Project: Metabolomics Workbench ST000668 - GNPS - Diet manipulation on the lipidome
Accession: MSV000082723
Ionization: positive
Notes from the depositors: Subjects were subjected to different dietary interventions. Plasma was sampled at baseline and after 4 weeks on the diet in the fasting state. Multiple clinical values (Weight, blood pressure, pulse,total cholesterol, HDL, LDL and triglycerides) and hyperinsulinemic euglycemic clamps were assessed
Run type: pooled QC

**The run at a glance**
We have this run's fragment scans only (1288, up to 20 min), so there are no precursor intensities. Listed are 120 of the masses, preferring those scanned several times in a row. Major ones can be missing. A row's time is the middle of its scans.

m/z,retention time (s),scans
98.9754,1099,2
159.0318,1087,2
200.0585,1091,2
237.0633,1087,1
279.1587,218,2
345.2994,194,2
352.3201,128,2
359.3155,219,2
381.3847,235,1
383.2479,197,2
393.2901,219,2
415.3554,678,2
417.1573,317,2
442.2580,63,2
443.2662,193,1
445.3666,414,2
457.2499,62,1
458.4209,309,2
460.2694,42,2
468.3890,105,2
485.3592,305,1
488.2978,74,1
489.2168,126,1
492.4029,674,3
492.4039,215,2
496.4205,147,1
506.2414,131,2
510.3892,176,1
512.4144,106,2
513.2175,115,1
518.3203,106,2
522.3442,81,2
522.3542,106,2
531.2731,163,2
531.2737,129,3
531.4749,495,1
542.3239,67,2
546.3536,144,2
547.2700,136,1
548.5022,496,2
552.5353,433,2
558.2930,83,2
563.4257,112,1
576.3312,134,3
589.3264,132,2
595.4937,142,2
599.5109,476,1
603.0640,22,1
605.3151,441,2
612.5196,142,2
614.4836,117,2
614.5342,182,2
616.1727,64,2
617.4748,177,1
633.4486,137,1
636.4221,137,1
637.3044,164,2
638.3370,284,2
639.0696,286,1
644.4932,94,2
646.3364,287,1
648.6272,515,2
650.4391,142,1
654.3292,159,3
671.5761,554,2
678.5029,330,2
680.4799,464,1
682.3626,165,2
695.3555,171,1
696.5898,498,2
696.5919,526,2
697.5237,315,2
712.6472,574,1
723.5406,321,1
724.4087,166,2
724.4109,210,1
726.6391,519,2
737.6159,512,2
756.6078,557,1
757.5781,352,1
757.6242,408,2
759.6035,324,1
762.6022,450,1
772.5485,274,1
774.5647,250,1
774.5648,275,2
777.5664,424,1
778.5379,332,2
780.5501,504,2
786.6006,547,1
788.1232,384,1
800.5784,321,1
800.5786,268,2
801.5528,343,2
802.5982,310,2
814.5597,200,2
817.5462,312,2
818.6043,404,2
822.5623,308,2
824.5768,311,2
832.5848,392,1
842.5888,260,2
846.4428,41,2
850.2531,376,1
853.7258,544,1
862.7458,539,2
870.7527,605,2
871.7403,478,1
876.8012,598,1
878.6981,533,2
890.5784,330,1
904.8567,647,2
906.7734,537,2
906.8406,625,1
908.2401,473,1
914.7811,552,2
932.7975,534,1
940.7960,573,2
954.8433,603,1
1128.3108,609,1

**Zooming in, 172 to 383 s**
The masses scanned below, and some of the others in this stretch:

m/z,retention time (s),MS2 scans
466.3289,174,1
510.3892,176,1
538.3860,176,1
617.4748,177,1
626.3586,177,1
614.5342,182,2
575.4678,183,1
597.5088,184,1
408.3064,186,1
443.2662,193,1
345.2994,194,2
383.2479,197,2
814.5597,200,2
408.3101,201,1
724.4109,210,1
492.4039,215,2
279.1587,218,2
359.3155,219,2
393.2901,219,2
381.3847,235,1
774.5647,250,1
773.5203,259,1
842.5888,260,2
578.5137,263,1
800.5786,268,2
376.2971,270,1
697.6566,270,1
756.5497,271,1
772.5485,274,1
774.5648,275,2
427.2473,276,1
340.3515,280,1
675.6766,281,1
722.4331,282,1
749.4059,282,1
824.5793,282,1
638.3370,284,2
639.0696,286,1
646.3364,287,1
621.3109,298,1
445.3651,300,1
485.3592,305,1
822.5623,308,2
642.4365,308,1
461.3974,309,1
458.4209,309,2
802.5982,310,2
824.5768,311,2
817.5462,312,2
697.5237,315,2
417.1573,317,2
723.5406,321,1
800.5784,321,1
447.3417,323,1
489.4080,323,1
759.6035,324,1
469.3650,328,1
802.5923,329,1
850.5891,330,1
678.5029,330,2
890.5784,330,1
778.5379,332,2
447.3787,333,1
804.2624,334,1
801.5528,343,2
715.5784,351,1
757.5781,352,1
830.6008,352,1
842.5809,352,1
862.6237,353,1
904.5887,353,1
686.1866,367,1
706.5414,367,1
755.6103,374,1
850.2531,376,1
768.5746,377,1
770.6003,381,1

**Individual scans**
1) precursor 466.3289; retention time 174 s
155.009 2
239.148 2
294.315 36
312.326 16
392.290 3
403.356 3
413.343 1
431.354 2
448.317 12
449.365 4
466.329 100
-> Likely formula C23H48NO6P ([M+H]+, ion C23H49NO6P+). Confidence 0.97. Likely class: Glycerophospholipids.
Peak formulas, by exact mass: 466.329 precursor; 448.317 C23H47NO5P+ loss of H2O; 392.290 C20H43NO4P+ loss of C3H6O2; 312.326 C20H42NO+; 294.315 C20H40N+; 155.009 C3H8O5P+

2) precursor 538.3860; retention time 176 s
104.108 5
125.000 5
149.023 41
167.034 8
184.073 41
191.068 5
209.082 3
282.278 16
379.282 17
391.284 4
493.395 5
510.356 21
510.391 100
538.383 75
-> Lipid: LPC 19:0 (C27H56NO7P, [M+H]+). The spectrum gives chain length, not branching or attachment site.
Peak formulas, by exact mass: 538.383 precursor; 510.391 C26H57NO6P+ loss of CO; 510.356 C25H53NO7P+ loss of C2H4; 282.278 C18H36NO+; 184.073 C5H15NO4P+; 167.034 C8H7O4+; 149.023 C8H5O3+; 125.000 C2H6O4P+

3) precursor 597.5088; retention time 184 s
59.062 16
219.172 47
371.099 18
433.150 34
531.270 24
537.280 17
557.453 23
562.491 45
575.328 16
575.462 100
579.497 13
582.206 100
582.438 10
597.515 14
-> Tentative composition C36H69O6+.

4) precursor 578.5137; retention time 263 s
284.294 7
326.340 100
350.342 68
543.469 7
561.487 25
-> Tentative composition C36H68NO4+. Confidence 0.51.
Peak formulas, by exact mass: 561.487 C36H65O4+ loss of NH3; 350.342 C23H44NO+; 326.340 C21H44NO+; 284.294 C18H38NO+

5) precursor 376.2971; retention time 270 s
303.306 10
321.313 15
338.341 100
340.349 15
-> Tentative composition C22H43KNO+. Another ion of the same compound would help confirm this. Some main peaks are unassigned, so the spectrum may be mixed.

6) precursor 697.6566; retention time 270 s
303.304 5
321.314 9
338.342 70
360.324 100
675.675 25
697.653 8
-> The ion is C44H86N2NaO2+. Confidence 0.94.
Peak formulas, by exact mass: 697.653 precursor; 338.342 C22H44NO+; 303.304 C22H39+

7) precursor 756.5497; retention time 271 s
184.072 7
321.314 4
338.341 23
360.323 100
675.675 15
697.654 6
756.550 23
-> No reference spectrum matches. Tentative formulas, best first: C42H79NO8P+ 0.11.

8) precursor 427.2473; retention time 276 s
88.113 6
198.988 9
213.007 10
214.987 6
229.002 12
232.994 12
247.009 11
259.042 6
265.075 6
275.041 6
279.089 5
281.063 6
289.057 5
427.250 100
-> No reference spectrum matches. Formula: undetermined. Small ions: 88.113 C5H14N+.

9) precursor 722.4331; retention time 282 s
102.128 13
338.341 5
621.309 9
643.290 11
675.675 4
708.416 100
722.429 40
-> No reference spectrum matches. Tentative formulas, best first: C35H64NO14+ 0.11. Small ions: 102.128 C6H16N+.

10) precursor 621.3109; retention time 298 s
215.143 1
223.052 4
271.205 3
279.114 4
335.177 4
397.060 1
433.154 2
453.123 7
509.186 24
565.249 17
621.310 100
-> Likely formula C33H50O7P2 ([M+H]+, ion C33H51O7P2+). Confidence 0.93. Likely class: Benzene and substituted derivatives.
Peak formulas, by exact mass: 621.310 precursor; 565.249 C29H43O7P2+ loss of C4H8; 509.186 C25H35O7P2+; 453.123 C21H27O7P2+; 433.154 C19H31O7P2+; 397.060 C17H19O7P2+; 279.114 C15H20O3P+; 271.205 C19H27O+; 223.052 C11H12O3P+; 215.143 C15H19O+

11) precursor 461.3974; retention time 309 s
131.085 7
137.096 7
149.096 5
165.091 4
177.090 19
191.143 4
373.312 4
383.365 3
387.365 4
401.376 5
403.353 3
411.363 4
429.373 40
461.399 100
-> Likely formula C30H52O3 ([M+H]+, ion C30H53O3+). Confidence 0.92. Likely class: Prenol lipids.
Peak formulas, by exact mass: 461.399 precursor; 429.373 C29H49O2+ loss of CH4O; 411.363 C29H47O+; 401.376 C28H49O+ loss of C2H4O2; 383.365 C28H47+ loss of C2H6O3; 373.312 C25H41O2+ loss of C5H12O; 191.143 C13H19O+; 177.090 C11H13O2+; 165.091 C10H13O2+; 149.096 C10H13O+; 137.096 C9H13O+; 131.085 C10H11+
Chance of each structure for C30H52O3 [M+H]+: COC12OC(C)(CCCC(C)CCCC(C)CCCC(C)C)CCC1=C(C)C(=O)C(C)=C2C 23%; COCc1c(C)c(C)c(O)c2c1OC(C)(CCCC(C)CCCC(C)CCCC(C)C)CC2 11%; COCc1c(C)c2c(c(C)c1O)CCC(C)(CCCC(C)CCCC(C)CCCC(C)C)O2 6%; COC1Cc2c(C)c(O)c(C)c(C)c2OC1(C)CCCC(C)CCCC(C)CCCC(C)C 6%; COC(C)(CCCC(C)CCCC(C)CCCC(C)C)CCC1=C(C)C(=O)C(C)=C(C)C1=O 6%; something else 48%

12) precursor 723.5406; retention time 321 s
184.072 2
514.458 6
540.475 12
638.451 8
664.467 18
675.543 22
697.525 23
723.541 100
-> [M+Na]+ of SM 34:2;O2, C39H77N2O6P. Confidence 0.92.
Peak formulas, by exact mass: 723.541 precursor; 664.467 C36H68NNaO6P+ loss of C3H9N; 638.451 C34H66NNaO6P+ loss of C5H11N

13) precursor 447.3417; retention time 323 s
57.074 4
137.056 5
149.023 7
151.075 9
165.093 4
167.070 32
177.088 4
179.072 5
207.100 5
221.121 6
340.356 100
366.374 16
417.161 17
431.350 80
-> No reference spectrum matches. Tentative formulas, best first: C23H47N2O6+ 0.44.

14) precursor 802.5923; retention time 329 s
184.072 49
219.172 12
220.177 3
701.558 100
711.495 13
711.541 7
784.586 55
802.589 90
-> Tentative composition C44H85NO9P+. Confidence 0.51. Likely class: Glycerophospholipids.
Peak formulas, by exact mass: 802.589 precursor; 784.586 C44H83NO8P+ loss of H2O; 184.072 C5H15NO4P+

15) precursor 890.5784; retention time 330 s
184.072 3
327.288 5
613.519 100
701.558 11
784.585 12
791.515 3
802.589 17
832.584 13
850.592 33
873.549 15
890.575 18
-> Level 3: PI 37:4 | C46H81O13P | [M+NH4]+.
Peak formulas, by exact mass: 890.575 precursor; 873.549 C46H82O13P+ loss of NH3; 784.585 C44H83NO8P+; 613.519 C40H69O4+; 327.288 C20H39O3+

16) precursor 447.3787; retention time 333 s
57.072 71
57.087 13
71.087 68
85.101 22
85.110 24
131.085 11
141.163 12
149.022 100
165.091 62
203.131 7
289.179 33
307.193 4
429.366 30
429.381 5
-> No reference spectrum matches. Formula: undetermined. Mass differences fit H2O to 429.366. Small ions: 141.163 C10H21+, 131.085 C10H11+, 85.101 C6H13+.

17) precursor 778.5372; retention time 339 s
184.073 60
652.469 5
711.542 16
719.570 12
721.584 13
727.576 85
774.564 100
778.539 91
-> [M+H]+ of PC 36:6, C44H76NO8P (rule-based lipid annotation). Only the total of carbons and double bonds is known.
Peak formulas, by exact mass: 778.539 precursor; 652.469 C37H67NO6P+; 184.073 C5H15NO4P+

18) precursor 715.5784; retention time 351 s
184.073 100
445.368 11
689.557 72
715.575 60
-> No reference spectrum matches. Tentative formulas, best first: C40H80N2O6P+ 0.10.

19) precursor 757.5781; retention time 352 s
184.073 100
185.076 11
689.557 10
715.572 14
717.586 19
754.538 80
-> A weak lead: SM 37:3;O3, C42H81N2O7P, [M+H]+. Confidence 0.68.
Peak formulas, by exact mass: 715.572 C40H80N2O6P+ loss of C2H2O; 689.557 C38H78N2O6P+ loss of C4H4O; 184.073 C5H15NO4P+

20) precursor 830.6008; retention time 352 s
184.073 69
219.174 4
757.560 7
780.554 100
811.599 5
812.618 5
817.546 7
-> The ion is best explained as C49H85NO7P+.
Peak formulas, by exact mass: 184.073 C5H15NO4P+

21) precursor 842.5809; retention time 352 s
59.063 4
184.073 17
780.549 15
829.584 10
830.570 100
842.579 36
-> Tentative composition C50H76N5O6+. Another ion of the same compound would help confirm this. Some main peaks are unassigned, so the spectrum may be mixed.

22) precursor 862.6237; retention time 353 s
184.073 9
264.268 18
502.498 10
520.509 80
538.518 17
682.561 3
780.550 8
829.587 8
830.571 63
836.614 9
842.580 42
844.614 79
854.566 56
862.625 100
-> [M+H]+ of Hex2Cer 34:1;O2, C46H87NO13. Confidence 0.93.
Peak formulas, by exact mass: 862.625 precursor; 844.614 C46H86NO12+ loss of H2O; 836.614 C44H86NO13+ loss of C2H2; 830.571 C45H82O13+•; 780.550 C40H78NO13+ loss of C6H10; 538.518 C34H68NO3+; 520.509 C34H66NO2+; 502.498 C34H64NO+; 264.268 C18H34N+

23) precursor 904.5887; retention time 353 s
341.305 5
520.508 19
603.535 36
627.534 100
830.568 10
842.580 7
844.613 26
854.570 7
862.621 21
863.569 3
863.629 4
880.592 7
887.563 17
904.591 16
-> The ion is C47H87NO13P+. Confidence 0.97. Likely class: Glycerophospholipids.
Peak formulas, by exact mass: 904.591 precursor; 887.563 C47H84O13P+ loss of NH3; 854.570 C43H85NO13P+ loss of C4H2; 627.534 C41H71O4+; 603.535 C39H71O4+; 520.508 C34H66NO2+; 341.305 C21H41O3+

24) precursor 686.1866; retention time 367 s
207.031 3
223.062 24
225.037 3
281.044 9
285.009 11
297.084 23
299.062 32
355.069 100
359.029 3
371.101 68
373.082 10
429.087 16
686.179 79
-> Likely siloxane background ion. Confidence 0.95.

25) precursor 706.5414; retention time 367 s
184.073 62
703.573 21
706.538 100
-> Likely formula C38H76NO8P ([M+H]+, ion C38H77NO8P+). Confidence 0.99. Likely class: Glycerophospholipids.
Peak formulas, by exact mass: 706.538 precursor; 184.073 C5H15NO4P+

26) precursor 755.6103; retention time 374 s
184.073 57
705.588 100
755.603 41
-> [M+H]+ of SM 38:3;O2, C43H83N2O6P. Confidence 0.92.
Peak formulas, by exact mass: 755.603 precursor; 705.588 C39H82N2O6P+ loss of C4H2; 184.073 C5H15NO4P+

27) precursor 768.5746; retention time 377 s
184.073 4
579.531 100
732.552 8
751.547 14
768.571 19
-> PG 34:0, C40H79O10P, [M+NH4]+; phosphatidylglycerol (or its isomer BMP) by its class-specific fragments. Sum composition; the individual chains are not resolved.
Peak formulas, by exact mass: 768.571 precursor; 751.547 C40H80O10P+ loss of NH3; 732.552 C40H79NO8P+ loss of 2 H2O; 579.531 C37H71O4+

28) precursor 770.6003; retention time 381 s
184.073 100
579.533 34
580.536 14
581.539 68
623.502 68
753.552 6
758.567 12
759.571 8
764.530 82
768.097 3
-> Lipid: PC O-36:3 (C44H84NO7P, [M+H]+). Sum composition; the individual chains are not resolved.
Peak formulas, by exact mass: 579.533 C37H71O4+; 184.073 C5H15NO4P+

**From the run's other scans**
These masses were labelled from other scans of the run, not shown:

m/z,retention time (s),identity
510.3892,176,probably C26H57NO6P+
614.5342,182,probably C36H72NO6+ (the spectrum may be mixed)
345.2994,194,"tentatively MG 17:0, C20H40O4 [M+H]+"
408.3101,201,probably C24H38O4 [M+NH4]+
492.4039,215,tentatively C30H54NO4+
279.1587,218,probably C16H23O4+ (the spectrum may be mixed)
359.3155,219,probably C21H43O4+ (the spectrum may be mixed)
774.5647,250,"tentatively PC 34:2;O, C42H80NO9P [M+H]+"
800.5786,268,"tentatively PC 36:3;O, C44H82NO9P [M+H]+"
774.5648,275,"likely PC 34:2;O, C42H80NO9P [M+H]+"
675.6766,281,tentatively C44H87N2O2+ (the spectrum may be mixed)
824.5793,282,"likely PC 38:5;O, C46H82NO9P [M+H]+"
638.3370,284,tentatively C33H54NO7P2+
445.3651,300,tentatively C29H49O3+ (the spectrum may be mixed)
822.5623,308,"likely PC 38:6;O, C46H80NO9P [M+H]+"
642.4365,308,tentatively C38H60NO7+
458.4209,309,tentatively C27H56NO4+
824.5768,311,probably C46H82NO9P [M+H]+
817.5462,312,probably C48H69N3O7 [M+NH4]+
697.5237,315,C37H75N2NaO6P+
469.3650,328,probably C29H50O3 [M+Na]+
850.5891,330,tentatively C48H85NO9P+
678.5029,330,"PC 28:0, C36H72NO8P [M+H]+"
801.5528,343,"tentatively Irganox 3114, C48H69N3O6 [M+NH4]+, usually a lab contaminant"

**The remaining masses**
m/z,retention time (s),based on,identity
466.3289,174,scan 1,probably C23H48NO6P [M+H]+
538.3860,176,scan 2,"LPC 19:0, C27H56NO7P [M+H]+"
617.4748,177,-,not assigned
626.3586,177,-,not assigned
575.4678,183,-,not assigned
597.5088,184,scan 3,tentatively C36H69O6+
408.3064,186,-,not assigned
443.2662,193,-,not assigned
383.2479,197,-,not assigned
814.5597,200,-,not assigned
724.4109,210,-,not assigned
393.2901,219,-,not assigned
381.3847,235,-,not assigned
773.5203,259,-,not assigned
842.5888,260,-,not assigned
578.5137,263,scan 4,tentatively C36H68NO4+
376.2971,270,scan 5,tentatively C22H43KNO+ (the spectrum may be mixed)
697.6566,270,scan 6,C44H86N2NaO2+
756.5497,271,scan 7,not assigned
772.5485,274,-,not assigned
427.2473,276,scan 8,not assigned
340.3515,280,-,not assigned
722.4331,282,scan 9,not assigned
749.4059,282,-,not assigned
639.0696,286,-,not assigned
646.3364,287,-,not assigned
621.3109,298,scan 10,probably C33H50O7P2 [M+H]+
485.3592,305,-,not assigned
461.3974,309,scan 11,probably C30H52O3 [M+H]+
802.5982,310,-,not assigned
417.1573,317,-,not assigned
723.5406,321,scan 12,"SM 34:2;O2, C39H77N2O6P [M+Na]+"
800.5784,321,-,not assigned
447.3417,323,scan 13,not assigned
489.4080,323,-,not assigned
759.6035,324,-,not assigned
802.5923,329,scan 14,tentatively C44H85NO9P+
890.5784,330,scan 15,"PI 37:4, C46H81O13P [M+NH4]+"
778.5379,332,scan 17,"PC 36:6, C44H76NO8P [M+H]+"
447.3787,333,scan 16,not assigned
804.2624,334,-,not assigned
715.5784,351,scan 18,not assigned
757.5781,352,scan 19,"tentatively SM 37:3;O3, C42H81N2O7P [M+H]+"
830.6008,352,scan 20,C49H85NO7P+
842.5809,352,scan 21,tentatively C50H76N5O6+ (the spectrum may be mixed)
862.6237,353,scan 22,"Hex2Cer 34:1;O2, C46H87NO13 [M+H]+"
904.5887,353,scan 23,C47H87NO13P+
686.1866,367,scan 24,probably a siloxane background ion
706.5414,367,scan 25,probably C38H76NO8P [M+H]+
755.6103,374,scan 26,"SM 38:3;O2, C43H83N2O6P [M+H]+"
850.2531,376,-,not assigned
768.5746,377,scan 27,"PG 34:0 or its isomer BMP, C40H79O10P [M+NH4]+"
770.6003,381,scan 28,"PC O-36:3, C44H84NO7P [M+H]+"